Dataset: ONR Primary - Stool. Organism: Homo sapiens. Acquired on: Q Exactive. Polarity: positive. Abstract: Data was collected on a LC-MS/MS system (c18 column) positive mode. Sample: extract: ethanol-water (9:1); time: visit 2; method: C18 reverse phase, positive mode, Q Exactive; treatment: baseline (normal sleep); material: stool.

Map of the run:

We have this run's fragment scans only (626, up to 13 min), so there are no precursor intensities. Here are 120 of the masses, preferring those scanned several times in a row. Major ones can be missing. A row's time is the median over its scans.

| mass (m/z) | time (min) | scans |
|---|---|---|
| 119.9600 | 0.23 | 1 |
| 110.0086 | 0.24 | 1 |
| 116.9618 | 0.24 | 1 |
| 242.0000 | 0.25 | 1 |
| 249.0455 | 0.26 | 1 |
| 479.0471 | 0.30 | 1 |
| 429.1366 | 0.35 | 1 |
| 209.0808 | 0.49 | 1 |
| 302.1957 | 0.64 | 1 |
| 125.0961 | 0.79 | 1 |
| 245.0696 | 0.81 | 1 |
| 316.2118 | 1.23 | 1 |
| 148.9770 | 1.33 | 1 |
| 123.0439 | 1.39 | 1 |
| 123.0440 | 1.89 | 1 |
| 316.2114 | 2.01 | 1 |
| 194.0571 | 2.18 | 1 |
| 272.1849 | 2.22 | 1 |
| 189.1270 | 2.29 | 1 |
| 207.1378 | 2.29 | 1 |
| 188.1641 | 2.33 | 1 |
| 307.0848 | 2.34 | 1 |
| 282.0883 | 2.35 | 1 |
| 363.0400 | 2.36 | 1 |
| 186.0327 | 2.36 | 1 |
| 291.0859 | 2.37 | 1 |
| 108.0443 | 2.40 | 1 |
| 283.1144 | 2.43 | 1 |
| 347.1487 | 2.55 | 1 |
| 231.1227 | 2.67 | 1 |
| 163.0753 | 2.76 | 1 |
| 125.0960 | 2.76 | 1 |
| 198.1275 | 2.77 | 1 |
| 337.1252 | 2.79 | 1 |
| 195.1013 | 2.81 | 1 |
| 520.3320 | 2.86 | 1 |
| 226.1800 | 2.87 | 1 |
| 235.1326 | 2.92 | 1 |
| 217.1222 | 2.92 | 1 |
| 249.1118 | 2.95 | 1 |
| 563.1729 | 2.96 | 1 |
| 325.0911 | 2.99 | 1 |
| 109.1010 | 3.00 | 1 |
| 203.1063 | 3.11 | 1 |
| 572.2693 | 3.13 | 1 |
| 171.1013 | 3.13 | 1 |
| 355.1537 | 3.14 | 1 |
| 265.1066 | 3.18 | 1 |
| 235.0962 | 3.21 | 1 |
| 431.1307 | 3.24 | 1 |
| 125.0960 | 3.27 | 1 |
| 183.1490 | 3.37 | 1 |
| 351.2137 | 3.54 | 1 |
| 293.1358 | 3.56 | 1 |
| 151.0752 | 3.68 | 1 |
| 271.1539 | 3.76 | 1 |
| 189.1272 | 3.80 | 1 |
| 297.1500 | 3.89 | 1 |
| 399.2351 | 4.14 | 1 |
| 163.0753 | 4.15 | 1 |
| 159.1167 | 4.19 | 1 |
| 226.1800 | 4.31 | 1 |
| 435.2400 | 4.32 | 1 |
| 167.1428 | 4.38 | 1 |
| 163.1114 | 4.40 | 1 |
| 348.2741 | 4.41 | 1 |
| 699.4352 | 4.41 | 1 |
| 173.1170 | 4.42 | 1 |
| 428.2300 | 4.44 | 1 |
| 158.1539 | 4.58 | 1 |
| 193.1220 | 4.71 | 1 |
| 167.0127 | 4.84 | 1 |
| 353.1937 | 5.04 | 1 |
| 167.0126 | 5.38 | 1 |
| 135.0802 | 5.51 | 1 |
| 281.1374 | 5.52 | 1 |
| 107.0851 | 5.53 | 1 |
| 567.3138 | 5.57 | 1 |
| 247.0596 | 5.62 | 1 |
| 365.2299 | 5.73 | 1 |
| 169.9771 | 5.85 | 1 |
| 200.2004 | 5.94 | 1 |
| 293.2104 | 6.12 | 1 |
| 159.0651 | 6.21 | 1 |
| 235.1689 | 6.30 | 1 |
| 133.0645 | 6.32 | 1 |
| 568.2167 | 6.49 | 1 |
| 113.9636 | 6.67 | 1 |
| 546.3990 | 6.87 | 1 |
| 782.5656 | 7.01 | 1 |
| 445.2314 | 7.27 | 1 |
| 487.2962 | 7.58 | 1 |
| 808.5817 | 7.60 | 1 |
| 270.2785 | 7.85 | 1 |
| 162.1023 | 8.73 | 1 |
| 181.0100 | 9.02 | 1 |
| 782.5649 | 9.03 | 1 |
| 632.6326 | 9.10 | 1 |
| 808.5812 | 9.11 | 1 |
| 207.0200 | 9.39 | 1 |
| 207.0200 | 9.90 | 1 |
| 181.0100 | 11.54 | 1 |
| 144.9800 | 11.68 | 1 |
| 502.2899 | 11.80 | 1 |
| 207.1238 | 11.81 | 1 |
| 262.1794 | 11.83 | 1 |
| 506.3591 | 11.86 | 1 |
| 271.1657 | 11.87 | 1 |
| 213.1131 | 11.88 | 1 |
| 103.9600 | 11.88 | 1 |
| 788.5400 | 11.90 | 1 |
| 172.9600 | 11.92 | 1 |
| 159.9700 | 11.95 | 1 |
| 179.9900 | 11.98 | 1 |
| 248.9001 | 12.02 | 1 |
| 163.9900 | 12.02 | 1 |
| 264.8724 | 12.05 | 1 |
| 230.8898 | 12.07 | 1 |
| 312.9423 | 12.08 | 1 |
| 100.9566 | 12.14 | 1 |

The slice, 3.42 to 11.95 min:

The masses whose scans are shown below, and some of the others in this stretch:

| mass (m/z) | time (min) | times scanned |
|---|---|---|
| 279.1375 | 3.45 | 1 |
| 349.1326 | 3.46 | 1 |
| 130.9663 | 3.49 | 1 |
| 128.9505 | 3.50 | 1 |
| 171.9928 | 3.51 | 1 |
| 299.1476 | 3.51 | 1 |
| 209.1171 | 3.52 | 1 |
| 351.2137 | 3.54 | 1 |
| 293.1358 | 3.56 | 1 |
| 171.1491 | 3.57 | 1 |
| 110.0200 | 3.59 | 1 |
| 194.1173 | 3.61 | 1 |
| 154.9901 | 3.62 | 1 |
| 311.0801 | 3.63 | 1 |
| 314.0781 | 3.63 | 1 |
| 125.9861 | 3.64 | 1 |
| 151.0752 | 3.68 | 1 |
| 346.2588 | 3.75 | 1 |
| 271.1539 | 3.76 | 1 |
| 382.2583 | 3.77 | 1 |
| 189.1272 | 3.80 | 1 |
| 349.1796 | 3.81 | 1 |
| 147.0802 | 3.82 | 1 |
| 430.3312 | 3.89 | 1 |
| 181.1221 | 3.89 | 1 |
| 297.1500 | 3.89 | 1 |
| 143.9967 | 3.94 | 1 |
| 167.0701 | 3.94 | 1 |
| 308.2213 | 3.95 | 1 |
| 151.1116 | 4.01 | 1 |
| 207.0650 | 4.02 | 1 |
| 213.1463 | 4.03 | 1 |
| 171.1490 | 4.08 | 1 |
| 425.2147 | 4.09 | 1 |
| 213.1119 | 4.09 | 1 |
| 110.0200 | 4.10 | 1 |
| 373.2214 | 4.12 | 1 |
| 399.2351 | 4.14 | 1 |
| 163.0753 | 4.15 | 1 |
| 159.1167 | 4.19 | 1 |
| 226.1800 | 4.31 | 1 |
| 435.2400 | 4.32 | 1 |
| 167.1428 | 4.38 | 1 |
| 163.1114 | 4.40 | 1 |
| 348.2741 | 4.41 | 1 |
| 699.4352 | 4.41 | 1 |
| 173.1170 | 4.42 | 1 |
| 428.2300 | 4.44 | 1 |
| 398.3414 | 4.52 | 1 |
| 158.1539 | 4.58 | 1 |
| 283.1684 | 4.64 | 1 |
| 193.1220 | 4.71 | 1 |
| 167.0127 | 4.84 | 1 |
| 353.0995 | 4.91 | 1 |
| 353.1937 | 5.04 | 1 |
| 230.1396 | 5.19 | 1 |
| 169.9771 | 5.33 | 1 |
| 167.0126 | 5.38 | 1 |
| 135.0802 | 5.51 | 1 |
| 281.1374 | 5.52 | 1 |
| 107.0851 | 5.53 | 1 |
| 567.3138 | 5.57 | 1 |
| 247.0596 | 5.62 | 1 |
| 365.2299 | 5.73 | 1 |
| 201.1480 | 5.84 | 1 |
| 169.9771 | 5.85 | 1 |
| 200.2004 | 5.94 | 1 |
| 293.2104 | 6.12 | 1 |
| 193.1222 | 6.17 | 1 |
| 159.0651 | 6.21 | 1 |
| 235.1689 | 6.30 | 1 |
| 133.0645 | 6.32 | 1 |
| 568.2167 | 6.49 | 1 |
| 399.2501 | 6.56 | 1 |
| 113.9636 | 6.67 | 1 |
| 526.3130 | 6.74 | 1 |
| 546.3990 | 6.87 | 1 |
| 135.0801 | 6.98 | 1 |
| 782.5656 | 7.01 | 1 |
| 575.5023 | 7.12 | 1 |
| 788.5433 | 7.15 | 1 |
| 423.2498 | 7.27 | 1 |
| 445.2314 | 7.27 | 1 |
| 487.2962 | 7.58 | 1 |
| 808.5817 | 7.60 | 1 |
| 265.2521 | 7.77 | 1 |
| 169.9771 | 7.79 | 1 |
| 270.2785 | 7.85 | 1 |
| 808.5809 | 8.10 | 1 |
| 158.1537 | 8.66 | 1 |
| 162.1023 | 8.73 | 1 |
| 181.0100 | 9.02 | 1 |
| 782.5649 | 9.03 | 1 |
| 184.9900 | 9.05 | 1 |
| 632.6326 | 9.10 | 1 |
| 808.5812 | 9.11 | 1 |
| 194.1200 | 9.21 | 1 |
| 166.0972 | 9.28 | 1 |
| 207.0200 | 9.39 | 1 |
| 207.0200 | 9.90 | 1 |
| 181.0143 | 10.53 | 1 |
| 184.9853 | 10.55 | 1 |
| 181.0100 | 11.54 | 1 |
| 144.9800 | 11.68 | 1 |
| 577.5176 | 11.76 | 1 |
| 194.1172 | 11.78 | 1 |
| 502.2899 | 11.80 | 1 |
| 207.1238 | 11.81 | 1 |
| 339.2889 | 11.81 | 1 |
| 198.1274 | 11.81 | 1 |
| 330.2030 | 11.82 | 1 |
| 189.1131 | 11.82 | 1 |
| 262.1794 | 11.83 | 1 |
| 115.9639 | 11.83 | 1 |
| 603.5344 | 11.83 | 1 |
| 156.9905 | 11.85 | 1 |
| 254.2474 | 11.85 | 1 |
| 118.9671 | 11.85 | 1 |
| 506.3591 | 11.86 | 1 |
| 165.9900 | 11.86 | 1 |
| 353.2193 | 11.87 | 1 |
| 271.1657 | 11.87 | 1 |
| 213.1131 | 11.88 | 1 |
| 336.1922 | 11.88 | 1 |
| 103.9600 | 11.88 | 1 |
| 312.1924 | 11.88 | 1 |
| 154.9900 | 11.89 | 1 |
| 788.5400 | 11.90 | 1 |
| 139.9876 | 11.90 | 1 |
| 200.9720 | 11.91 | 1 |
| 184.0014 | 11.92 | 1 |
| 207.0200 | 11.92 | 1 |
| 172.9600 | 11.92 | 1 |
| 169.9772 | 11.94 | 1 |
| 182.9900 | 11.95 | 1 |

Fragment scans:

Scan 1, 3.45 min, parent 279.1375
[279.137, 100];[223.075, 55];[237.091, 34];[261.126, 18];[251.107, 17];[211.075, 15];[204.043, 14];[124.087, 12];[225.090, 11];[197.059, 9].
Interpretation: Likely formula C19H18O2 ([M+H]+, ion C19H19O2+).
Fragment ions: 197.059 = C13H9O2+ (loss of C6H10); 211.075 = C14H11O2+ (loss of C5H8); 223.075 = C15H11O2+ (loss of C4H8); 225.090 = C15H13O2+ (loss of C4H6); 237.091 = C16H13O2+ (loss of C3H6); 251.107 = C17H15O2+ (loss of C2H4); 279.137 = precursor
Chance of each structure for C19H18O2 [M+H]+: Oc1ccc2cc1-c1cc(ccc1O)CCC=CC=CC2: 0.26; not listed: 0.74

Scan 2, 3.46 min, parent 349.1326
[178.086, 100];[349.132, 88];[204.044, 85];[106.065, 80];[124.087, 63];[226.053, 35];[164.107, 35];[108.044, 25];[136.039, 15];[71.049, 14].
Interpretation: Tentatively Cc1cc(C)nc(NS(=O)(=O)c2ccc(NC(=O)C(C)C)cc2)n1 or a related isomer (C16H20N4O3S, [M+H]+).
Fragment ions: 71.049 = C4H7O+; 106.065 = C7H8N+; 108.044 = C6H6NO+; 124.087 = C6H10N3+; 136.039 = C7H6NO2+; 164.107 = C10H14NO+; 178.086 = C10H12NO2+; 226.053 = C10H12NO3S+; 349.132 = precursor

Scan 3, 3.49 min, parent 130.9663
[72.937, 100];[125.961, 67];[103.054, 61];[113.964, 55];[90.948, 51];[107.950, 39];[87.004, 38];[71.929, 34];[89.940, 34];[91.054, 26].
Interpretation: Likely inorganic or metal-containing ion.

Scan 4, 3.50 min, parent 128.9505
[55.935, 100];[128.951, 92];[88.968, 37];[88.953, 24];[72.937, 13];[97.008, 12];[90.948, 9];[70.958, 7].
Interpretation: Likely inorganic or metal-containing ion.

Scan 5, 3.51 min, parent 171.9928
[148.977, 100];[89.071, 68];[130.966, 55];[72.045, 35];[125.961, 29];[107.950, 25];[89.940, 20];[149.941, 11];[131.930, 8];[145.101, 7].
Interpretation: Likely inorganic or metal-containing ion.

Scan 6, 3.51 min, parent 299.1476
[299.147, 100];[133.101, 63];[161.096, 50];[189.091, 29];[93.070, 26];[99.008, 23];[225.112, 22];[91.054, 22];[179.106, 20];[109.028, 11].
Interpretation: Formula candidates: C15H23O6+ 0.43. Low-mass fragments fit 133.101 C10H13+, 109.028 C6H5O2+, 99.008 C4H3O3+, 93.070 C7H9+, 91.054 C7H7+. Often a marker: 91.054 (benzyl or tropylium); isomers are possible.

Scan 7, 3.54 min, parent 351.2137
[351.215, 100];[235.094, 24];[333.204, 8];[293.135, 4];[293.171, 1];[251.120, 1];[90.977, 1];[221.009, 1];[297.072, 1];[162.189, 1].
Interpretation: Likely formula C18H32O5 ([M+Na]+, ion C18H32NaO5+).
Fragment ions: 235.094 = C11H16NaO4+; 293.135 = C14H22NaO5+ (loss of C4H10); 293.171 = C15H26NaO4+ (loss of C3H6O); 333.204 = C18H30NaO4+ (loss of H2O); 351.215 = precursor

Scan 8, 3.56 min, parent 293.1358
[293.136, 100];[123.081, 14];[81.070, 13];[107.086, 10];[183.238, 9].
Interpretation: Ion formula probably C14H22NaO5+. This ion alone may not settle the call.
Fragment ions: 81.070 = C6H9+; 107.086 = C8H11+; 123.081 = C8H11O+; 293.136 = precursor

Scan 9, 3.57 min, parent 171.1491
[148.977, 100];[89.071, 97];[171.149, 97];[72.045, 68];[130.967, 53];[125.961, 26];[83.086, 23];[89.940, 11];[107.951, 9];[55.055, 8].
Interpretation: Ion formula probably C9H19N2O+.

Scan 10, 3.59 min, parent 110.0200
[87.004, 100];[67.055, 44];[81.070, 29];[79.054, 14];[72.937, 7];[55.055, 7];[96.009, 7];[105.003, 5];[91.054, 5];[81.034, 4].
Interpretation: Unassigned.

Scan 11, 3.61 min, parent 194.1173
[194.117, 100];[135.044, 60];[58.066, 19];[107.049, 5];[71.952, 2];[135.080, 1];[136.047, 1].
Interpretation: Likely formula C11H16NO2 ([M]+, ion C11H16NO2+).
Fragment ions: 58.066 = C3H8N+; 107.049 = C7H7O+ (loss of C4H9NO); 135.044 = C8H7O2+ (loss of C3H9N); 194.117 = precursor
Chance of each structure for C11H16NO2 [M]+: (4-carboxyphenyl)methyl-trimethylazanium, C[N+](C)(C)Cc1ccc(C(=O)O)cc1: 0.53; (3-carboxyphenyl)methyl-trimethylazanium, C[N+](C)(C)Cc1cccc(C(=O)O)c1: 0.06; not listed: 0.41

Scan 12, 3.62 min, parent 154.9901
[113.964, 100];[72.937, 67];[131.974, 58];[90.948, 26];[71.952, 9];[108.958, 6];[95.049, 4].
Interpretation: Likely inorganic or metal-containing ion.

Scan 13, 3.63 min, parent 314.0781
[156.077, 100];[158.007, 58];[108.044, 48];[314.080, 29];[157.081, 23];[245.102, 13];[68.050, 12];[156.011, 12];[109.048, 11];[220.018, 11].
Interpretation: Low-mass fragments fit 156.077 C6H10N3O2+, 108.044 C6H6NO+, 68.050 C4H6N+.

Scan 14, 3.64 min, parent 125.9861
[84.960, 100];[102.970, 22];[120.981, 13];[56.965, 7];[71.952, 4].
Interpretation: Likely calcium adduct ion: CaC3H4NO2+.

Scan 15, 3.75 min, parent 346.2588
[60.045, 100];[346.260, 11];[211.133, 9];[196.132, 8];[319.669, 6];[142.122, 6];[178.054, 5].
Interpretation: Ion formula probably C18H36NO5+. A better scan would help confirm this.
Fragment ions: 60.045 = C2H6NO+; 142.122 = C8H16NO+; 346.260 = precursor

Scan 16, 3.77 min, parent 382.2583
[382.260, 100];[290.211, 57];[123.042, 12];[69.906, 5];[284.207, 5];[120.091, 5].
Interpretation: Ion formula probably C21H36NO5+.
Fragment ions: 290.211 = C18H28NO2+ (loss of C3H8O3); 382.260 = precursor
Chance of each structure for C21H35NO5 [M+H]+: 2,3-dihydroxypropyl 4-(11-hydroxyundecylamino)benzoate, O=C(OCC(O)CO)c1ccc(NCCCCCCCCCCCO)cc1: 0.35; CCN(CC(C)C1CCC(C)C2(O)CC(OC(C)=O)C(C)=CC12)C(=O)OC: 0.03; not listed: 0.62

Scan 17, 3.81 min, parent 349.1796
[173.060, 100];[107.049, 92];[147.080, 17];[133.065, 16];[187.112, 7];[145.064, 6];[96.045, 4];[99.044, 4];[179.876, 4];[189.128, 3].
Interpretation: Ion formula probably C23H25O3+.
Fragment ions: 107.049 = C7H7O+; 133.065 = C9H9O+; 145.064 = C10H9O+; 147.080 = C10H11O+; 173.060 = C11H9O2+; 187.112 = C13H15O+

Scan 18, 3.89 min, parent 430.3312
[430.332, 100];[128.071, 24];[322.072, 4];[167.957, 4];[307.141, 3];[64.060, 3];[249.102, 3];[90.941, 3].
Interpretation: Ion formula probably C27H44NO3+.
Fragment ions: 128.071 = C6H10NO2+; 430.332 = precursor

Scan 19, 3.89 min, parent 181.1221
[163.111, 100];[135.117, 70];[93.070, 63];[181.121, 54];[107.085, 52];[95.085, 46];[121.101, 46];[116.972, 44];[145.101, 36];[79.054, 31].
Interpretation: Likely Dihydroactinidiolide, CC1(C)CCCC2(C)OC(=O)C=C12 (C11H16O2, [M+H]+).
Fragment ions: 79.054 = C6H7+; 93.070 = C7H9+ (loss of C4H8O2); 95.085 = C7H11+ (loss of C4H6O2); 107.085 = C8H11+ (loss of C3H6O2); 121.101 = C9H13+ (loss of C2H4O2); 135.117 = C10H15+ (loss of CH2O2); 145.101 = C11H13+ (loss of 2 H2O); 163.111 = C11H15O+ (loss of H2O); 181.121 = precursor
Chance of each structure for C11H16O2 [M+H]+: Dihydroactinidiolide, CC1(C)CCCC2(C)OC(=O)C=C12: 0.78; not listed: 0.22

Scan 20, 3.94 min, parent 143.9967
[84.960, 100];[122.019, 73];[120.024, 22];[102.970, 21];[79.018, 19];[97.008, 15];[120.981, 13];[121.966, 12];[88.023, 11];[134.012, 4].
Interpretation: Likely inorganic or metal-containing ion. A better scan would help confirm this.

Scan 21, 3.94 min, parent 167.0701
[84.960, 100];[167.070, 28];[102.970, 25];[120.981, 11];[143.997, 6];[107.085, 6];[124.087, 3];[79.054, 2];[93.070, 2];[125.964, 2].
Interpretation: Ion formula C9H11O3+; adduct and structure open. A better scan would help confirm this. Much of the strong signal is not assigned to this ion.

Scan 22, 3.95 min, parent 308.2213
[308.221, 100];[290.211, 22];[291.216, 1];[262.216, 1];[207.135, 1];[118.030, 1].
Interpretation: Likely formula C18H29NO3 ([M+H]+, ion C18H30NO3+).
Fragment ions: 262.216 = C17H28NO+ (loss of CH2O2); 290.211 = C18H28NO2+ (loss of H2O); 308.221 = precursor
Chance of each structure for C18H29NO3 [M+H]+: 1-hydroxy-12-(5-hydroxy-6-methylpyridin-2-yl)dodecan-6-one, Cc1nc(CCCCCCC(=O)CCCCCO)ccc1O: 0.06; 12-(4-hydroxyanilino)dodecanoic acid, O=C(O)CCCCCCCCCCCNc1ccc(O)cc1: 0.04; O=C(O)CC1(CN2CC3(CCCCC3)CC2=O)CCCCC1: 0.03; not listed: 0.87

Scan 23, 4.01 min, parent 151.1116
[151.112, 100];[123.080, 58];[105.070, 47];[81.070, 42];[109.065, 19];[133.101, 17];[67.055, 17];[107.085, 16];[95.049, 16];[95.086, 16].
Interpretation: Ion formula C10H15O+; adduct and structure open.
Fragment ions: 67.055 = C5H7+ (loss of C5H8O); 81.070 = C6H9+ (loss of C4H6O); 95.049 = C6H7O+ (loss of C4H8); 95.086 = C7H11+ (loss of C3H4O); 105.070 = C8H9+ (loss of C2H6O); 107.085 = C8H11+ (loss of C2H4O); 109.065 = C7H9O+ (loss of C3H6); 123.080 = C8H11O+ (loss of C2H4); 133.101 = C10H13+ (loss of H2O); 151.112 = precursor
Chance of each structure for C10H14O [M+H]+: Pinocarvone, C=C1C(=O)CC2CC1C2(C)C: 0.22; Perillaldehyde, C=C(C)C1CC=C(C=O)CC1: 0.13; not listed: 0.65

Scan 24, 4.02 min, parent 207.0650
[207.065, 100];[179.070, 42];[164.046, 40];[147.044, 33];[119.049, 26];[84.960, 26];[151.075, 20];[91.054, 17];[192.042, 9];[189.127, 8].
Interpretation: Likely formula C11H10O4 ([M+H]+, ion C11H11O4+).
Fragment ions: 91.054 = C7H7+; 119.049 = C8H7O+ (loss of C3H4O3); 147.044 = C9H7O2+ (loss of C2H4O2); 151.075 = C9H11O2+ (loss of C2O2); 164.046 = C9H8O3+•; 179.070 = C10H11O3+ (loss of CO); 192.042 = C10H8O4+•; 207.065 = precursor

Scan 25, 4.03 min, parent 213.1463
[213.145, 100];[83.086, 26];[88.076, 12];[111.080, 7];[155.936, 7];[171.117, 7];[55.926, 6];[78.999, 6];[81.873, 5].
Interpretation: Not annotated.

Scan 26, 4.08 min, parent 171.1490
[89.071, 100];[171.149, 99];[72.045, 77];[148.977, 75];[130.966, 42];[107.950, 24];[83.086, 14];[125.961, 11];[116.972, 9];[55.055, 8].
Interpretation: [M+H]+ of C9H18N2O; best candidate, uncertain: 3-Cyclohexyl-1,1-dimethylurea, CN(C)C(=O)NC1CCCCC1.
Fragment ions: 55.055 = C4H7+; 72.045 = C3H6NO+ (loss of C6H13N); 83.086 = C6H11+ (loss of C3H8N2O); 89.071 = C3H9N2O+ (loss of C6H10); 171.149 = precursor
Chance of each structure for C9H18N2O [M+H]+: 3-Cyclohexyl-1,1-dimethylurea, CN(C)C(=O)NC1CCCCC1: 0.58; not listed: 0.42

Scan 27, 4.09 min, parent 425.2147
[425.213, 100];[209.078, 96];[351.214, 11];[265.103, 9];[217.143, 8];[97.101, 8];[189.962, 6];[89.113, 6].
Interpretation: Likely formula C20H34O8 ([M+Na]+, ion C20H34NaO8+).
Fragment ions: 97.101 = C7H13+; 209.078 = C9H14NaO4+; 217.143 = C11H21O4+; 351.214 = C18H32NaO5+ (loss of C2H2O3); 425.213 = precursor

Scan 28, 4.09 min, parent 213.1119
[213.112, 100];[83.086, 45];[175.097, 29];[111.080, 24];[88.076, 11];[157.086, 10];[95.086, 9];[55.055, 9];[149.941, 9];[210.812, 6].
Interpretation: Ion formula C11H17O4+; adduct and structure open.
Fragment ions: 55.055 = C4H7+; 83.086 = C6H11+; 95.086 = C7H11+; 111.080 = C7H11O+; 157.086 = C8H13O3+ (loss of C3H4O); 175.097 = C8H15O4+ (loss of C3H2); 213.112 = precursor

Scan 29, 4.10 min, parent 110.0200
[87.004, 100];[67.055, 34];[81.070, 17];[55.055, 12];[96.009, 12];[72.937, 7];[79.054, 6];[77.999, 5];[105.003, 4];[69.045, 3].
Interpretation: No annotation.

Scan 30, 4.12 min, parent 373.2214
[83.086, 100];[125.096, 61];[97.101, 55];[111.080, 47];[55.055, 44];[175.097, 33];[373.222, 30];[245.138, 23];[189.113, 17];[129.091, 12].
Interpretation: Ion formula probably C19H33O7+.
Fragment ions: 55.055 = C4H7+; 83.086 = C6H11+; 97.101 = C7H13+; 111.080 = C7H11O+; 125.096 = C8H13O+; 129.091 = C7H13O2+; 175.097 = C8H15O4+; 189.113 = C9H17O4+; 245.138 = C12H21O5+; 373.222 = precursor

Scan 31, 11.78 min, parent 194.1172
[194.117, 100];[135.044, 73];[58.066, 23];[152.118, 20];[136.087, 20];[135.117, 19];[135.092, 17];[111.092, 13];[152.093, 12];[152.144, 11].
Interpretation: Likely formula C11H15NO2 ([M+H]+, ion C11H16NO2+).
Fragment ions: 58.066 = C3H8N+; 135.044 = C8H7O2+ (loss of C3H9N); 135.117 = C10H15+ (loss of CHNO2); 194.117 = precursor

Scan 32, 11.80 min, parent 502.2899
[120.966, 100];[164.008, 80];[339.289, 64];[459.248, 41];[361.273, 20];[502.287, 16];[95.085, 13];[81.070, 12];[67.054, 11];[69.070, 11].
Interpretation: Ion formula C23H46NNaO7P+; adduct and structure open. Class: Glycerophospholipids.
Fragment ions: 67.054 = C5H7+; 69.070 = C5H9+; 81.070 = C6H9+; 95.085 = C7H11+; 164.008 = C2H8NNaO4P+; 339.289 = C21H39O3+; 459.248 = C21H41NaO7P+ (loss of C2H5N); 502.287 = precursor

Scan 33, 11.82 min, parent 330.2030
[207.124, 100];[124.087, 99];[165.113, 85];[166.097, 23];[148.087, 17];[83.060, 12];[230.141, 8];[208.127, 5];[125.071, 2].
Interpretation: Ion formula probably C16H24N7O+. This ion alone may not settle the call.
Fragment ions: 83.060 = C4H7N2+; 124.087 = C6H10N3+; 148.087 = C8H10N3+; 165.113 = C8H13N4+; 166.097 = C8H12N3O+; 207.124 = C10H15N4O+; 230.141 = C12H16N5+

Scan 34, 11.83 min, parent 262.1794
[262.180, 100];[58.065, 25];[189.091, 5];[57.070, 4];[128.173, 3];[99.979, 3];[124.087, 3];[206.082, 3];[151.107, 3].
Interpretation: Ion formula probably C16H24NO2+.
Fragment ions: 57.070 = C4H9+; 58.065 = C3H8N+; 189.091 = C12H13O2+ (loss of C4H11N); 262.180 = precursor

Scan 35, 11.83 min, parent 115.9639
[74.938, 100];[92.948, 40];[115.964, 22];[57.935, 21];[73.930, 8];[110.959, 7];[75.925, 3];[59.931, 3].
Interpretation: Likely inorganic or metal-containing ion.

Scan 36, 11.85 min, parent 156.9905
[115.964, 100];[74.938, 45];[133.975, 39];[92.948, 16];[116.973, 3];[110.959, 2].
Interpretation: Likely inorganic or metal-containing ion.

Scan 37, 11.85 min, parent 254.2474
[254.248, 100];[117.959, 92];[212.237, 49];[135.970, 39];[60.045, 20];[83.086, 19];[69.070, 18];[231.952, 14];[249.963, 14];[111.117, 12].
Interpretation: Ion formula C16H32NO+; adduct and structure open.

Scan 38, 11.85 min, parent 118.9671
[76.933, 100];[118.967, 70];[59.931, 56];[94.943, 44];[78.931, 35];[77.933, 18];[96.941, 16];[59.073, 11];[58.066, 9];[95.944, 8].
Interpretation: Likely inorganic or metal-containing ion.

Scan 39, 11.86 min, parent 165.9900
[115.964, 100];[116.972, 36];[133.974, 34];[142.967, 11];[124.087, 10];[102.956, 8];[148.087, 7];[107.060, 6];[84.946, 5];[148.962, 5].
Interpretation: Likely inorganic or metal-containing ion.

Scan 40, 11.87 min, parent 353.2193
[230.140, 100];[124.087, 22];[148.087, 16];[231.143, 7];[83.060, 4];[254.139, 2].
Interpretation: Low-mass fragments fit 148.087 C8H10N3+, 124.087 C6H10N3+.

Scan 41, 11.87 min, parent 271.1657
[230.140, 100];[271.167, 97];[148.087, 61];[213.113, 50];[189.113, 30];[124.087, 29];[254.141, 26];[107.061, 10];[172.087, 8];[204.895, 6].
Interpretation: Ion formula probably C14H19N6+.
Fragment ions: 107.061 = C6H7N2+; 124.087 = C6H10N3+; 148.087 = C8H10N3+; 172.087 = C10H10N3+ (loss of C4H9N3); 189.113 = C10H13N4+ (loss of C4H6N2); 213.113 = C12H13N4+ (loss of C2H6N2); 230.140 = C12H16N5+ (loss of C2H3N); 254.141 = C14H16N5+ (loss of NH3); 271.167 = precursor

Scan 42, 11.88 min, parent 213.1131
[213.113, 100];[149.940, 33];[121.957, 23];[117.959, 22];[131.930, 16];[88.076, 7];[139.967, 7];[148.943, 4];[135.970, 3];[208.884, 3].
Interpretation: Likely inorganic or metal-containing ion.

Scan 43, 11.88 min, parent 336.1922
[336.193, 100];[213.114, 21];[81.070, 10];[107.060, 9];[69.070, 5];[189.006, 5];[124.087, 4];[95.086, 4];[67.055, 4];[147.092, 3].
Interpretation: Likely formula C18H21N7 ([M+H]+, ion C18H22N7+). A better scan would help confirm this.
Fragment ions: 67.055 = C5H7+; 69.070 = C5H9+; 81.070 = C6H9+; 95.086 = C7H11+; 107.060 = C6H7N2+; 124.087 = C6H10N3+; 147.092 = C9H11N2+; 213.114 = C12H13N4+; 336.193 = precursor
Chance of each structure for C18H21N7 [M+H]+: CC1=CC(C)=NC2N=C(CCc3nc(-c4cccnc4)cn3C)NN12: 0.12; not listed: 0.88

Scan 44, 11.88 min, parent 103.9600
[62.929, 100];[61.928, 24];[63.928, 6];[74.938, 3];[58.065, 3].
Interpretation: Likely inorganic or metal-containing ion.

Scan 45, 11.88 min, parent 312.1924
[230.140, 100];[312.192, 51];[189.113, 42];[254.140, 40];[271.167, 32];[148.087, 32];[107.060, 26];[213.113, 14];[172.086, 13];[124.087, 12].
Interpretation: Ion formula probably C16H22N7+. This ion alone may not settle the call.
Fragment ions: 107.060 = C6H7N2+; 124.087 = C6H10N3+; 148.087 = C8H10N3+; 172.086 = C10H10N3+; 189.113 = C10H13N4+; 213.113 = C12H13N4+ (loss of C4H9N3); 230.140 = C12H16N5+ (loss of C4H6N2); 254.140 = C14H16N5+ (loss of C2H6N2); 271.167 = C14H19N6+ (loss of C2H3N); 312.192 = precursor

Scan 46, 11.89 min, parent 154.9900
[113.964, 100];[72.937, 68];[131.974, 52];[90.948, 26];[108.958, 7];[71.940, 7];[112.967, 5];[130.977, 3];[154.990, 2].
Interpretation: Likely inorganic or metal-containing ion.

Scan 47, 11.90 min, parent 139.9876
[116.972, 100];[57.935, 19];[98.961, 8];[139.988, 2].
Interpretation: Likely inorganic or metal-containing ion.

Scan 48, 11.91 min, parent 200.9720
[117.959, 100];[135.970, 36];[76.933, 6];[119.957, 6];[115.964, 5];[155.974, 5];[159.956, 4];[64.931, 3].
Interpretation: Likely inorganic or metal-containing ion.

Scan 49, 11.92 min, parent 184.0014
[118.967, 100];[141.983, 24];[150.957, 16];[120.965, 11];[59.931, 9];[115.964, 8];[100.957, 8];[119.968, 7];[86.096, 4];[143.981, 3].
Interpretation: Likely inorganic or metal-containing ion.

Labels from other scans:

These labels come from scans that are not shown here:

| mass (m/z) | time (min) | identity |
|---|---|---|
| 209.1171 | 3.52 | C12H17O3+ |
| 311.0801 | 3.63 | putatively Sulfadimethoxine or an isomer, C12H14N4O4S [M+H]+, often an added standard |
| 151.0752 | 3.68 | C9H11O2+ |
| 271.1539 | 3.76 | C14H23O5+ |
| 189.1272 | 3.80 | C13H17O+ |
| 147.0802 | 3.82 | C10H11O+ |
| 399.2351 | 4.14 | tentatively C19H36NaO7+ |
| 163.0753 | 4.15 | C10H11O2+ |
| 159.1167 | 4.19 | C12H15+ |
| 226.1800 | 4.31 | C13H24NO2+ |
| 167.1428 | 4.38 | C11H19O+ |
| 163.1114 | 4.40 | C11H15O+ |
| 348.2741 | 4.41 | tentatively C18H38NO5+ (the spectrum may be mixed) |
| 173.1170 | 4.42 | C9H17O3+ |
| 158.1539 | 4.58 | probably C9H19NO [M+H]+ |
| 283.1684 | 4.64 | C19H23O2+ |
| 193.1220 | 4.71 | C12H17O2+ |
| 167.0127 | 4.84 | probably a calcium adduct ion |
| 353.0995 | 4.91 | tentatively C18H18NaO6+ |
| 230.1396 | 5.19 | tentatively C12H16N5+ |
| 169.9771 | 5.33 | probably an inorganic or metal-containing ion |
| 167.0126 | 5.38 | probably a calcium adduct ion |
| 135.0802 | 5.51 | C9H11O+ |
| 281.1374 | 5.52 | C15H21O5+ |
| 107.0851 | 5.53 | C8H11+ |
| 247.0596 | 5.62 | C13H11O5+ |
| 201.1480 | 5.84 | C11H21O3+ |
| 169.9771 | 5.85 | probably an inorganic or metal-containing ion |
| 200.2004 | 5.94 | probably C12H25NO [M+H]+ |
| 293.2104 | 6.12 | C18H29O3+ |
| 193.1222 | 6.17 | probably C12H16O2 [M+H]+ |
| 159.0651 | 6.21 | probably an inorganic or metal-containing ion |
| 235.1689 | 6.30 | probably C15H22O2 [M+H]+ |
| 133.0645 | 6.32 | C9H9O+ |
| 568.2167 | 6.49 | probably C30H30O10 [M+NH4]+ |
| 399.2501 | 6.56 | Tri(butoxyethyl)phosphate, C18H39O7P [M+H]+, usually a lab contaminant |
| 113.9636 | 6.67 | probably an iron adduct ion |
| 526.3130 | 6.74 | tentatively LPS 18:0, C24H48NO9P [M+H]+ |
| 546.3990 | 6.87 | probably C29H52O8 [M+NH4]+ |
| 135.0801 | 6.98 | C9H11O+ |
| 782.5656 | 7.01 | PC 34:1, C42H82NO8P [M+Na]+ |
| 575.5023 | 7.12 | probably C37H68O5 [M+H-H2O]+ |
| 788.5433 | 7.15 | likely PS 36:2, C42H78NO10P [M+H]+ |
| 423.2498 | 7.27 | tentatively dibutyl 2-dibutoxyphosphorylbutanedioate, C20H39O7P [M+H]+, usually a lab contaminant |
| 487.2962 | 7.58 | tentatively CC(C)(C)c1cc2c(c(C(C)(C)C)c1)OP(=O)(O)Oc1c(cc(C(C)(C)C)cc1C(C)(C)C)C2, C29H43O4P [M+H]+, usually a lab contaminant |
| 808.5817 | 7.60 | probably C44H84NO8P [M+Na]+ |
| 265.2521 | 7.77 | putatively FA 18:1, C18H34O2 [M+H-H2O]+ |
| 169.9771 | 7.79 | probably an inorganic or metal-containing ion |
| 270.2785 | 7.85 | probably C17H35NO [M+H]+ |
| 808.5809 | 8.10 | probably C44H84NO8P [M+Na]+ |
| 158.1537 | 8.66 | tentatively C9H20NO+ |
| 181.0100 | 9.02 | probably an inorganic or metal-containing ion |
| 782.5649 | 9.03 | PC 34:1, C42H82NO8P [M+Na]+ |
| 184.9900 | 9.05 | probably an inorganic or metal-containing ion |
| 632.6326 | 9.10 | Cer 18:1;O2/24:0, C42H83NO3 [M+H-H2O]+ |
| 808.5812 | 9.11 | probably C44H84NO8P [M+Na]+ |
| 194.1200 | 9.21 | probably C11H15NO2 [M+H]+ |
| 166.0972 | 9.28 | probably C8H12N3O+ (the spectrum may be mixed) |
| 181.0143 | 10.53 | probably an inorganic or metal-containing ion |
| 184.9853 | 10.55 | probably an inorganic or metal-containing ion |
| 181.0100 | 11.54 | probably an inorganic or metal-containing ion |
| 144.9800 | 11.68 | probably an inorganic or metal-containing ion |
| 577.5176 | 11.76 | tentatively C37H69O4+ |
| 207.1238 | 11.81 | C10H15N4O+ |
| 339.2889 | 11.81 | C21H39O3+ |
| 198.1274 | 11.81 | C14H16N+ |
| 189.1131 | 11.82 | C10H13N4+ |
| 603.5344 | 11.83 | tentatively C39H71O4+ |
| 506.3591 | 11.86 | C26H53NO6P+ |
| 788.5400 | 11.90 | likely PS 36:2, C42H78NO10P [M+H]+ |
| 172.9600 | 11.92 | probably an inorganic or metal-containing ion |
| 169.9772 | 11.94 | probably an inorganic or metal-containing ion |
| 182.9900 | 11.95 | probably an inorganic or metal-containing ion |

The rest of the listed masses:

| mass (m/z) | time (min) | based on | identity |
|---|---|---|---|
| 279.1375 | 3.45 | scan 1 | probably C19H18O2 [M+H]+ |
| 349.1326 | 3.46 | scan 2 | tentatively Cc1cc(C)nc(NS(=O)(=O)c2ccc(NC(=O)C(C)C)cc2)n1 or an isomer, C16H20N4O3S [M+H]+ |
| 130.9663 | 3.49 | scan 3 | probably an inorganic or metal-containing ion |
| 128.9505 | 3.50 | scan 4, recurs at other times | probably an inorganic or metal-containing ion (perhaps background, or a peak's tail) |
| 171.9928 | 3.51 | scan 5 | probably an inorganic or metal-containing ion |
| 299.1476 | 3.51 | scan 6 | unknown |
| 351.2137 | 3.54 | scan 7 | probably C18H32O5 [M+Na]+ |
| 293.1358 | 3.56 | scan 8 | tentatively C14H22NaO5+ |
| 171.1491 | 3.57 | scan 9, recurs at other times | tentatively C9H19N2O+ (perhaps background, or a peak's tail) |
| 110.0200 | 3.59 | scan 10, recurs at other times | unknown (perhaps background, or a peak's tail) |
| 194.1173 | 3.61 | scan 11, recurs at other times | probably C11H16NO2 [M]+ (perhaps background, or a peak's tail) |
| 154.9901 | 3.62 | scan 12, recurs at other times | probably an inorganic or metal-containing ion (perhaps background, or a peak's tail) |
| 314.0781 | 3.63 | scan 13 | unknown |
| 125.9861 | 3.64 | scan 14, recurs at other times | probably a calcium adduct ion (perhaps background, or a peak's tail) |
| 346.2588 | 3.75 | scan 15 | tentatively C18H36NO5+ |
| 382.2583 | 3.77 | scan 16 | tentatively C21H36NO5+ |
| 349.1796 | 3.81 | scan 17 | tentatively C23H25O3+ |
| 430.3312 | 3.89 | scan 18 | tentatively C27H44NO3+ |
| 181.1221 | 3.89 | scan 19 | likely Dihydroactinidiolide, C11H16O2 [M+H]+ |
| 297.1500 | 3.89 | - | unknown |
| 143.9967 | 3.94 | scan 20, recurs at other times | probably an inorganic or metal-containing ion (perhaps background, or a peak's tail) |
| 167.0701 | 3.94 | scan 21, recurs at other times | probably C9H11O3+ (the spectrum may be mixed) (perhaps background, or a peak's tail) |
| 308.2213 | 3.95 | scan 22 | probably C18H29NO3 [M+H]+ |
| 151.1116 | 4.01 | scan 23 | C10H15O+ |
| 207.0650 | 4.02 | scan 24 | probably C11H10O4 [M+H]+ |
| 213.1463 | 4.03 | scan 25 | unknown |
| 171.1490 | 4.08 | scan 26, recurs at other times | tentatively 3-Cyclohexyl-1,1-dimethylurea, C9H18N2O [M+H]+ (perhaps background, or a peak's tail) |
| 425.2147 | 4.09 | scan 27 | probably C20H34O8 [M+Na]+ |
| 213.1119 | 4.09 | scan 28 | C11H17O4+ |
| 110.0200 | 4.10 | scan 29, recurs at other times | unknown (perhaps background, or a peak's tail) |
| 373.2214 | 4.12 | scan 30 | tentatively C19H33O7+ |
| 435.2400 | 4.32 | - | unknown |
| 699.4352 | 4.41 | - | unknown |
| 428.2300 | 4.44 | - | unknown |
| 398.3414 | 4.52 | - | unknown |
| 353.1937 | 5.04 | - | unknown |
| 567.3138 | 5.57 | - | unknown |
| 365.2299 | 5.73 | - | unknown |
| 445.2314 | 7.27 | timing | probably [M+Na]+ of the molecule that gives 423.2498 (tentatively dibutyl 2-dibutoxyphosphorylbutanedioate), usually a lab contaminant |
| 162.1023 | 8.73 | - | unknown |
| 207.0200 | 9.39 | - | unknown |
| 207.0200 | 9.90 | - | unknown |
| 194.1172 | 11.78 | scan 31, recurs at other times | probably C11H15NO2 [M+H]+ (perhaps background, or a peak's tail) |
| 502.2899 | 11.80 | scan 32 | C23H46NNaO7P+ |
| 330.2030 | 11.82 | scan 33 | tentatively C16H24N7O+ |
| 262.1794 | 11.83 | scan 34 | tentatively C16H24NO2+ |
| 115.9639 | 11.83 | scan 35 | probably an inorganic or metal-containing ion |
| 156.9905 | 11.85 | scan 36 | probably an inorganic or metal-containing ion |
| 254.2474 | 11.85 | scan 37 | probably C16H32NO+ |
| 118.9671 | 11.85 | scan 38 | probably an inorganic or metal-containing ion |
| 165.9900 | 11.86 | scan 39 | probably an inorganic or metal-containing ion |
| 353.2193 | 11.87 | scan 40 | unknown |
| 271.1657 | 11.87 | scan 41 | tentatively C14H19N6+ |
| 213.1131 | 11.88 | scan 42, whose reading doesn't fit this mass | unknown |
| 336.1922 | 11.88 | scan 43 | probably C18H21N7 [M+H]+ |
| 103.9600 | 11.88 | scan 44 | probably an inorganic or metal-containing ion |
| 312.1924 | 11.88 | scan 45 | tentatively C16H22N7+ |
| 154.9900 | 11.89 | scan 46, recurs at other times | probably an inorganic or metal-containing ion (perhaps background, or a peak's tail) |
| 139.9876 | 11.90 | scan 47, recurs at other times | probably an inorganic or metal-containing ion (perhaps background, or a peak's tail) |
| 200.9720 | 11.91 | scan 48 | probably an inorganic or metal-containing ion |
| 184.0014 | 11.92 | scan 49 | probably an inorganic or metal-containing ion |
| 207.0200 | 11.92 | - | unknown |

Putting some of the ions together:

- At 7.27 min, 2 masses probably come from one molecule, tentatively dibutyl 2-dibutoxyphosphorylbutanedioate (C20H39O7P), usually a lab contaminant: 423.2498 [M+H]+ and 445.2314 [M+Na]+.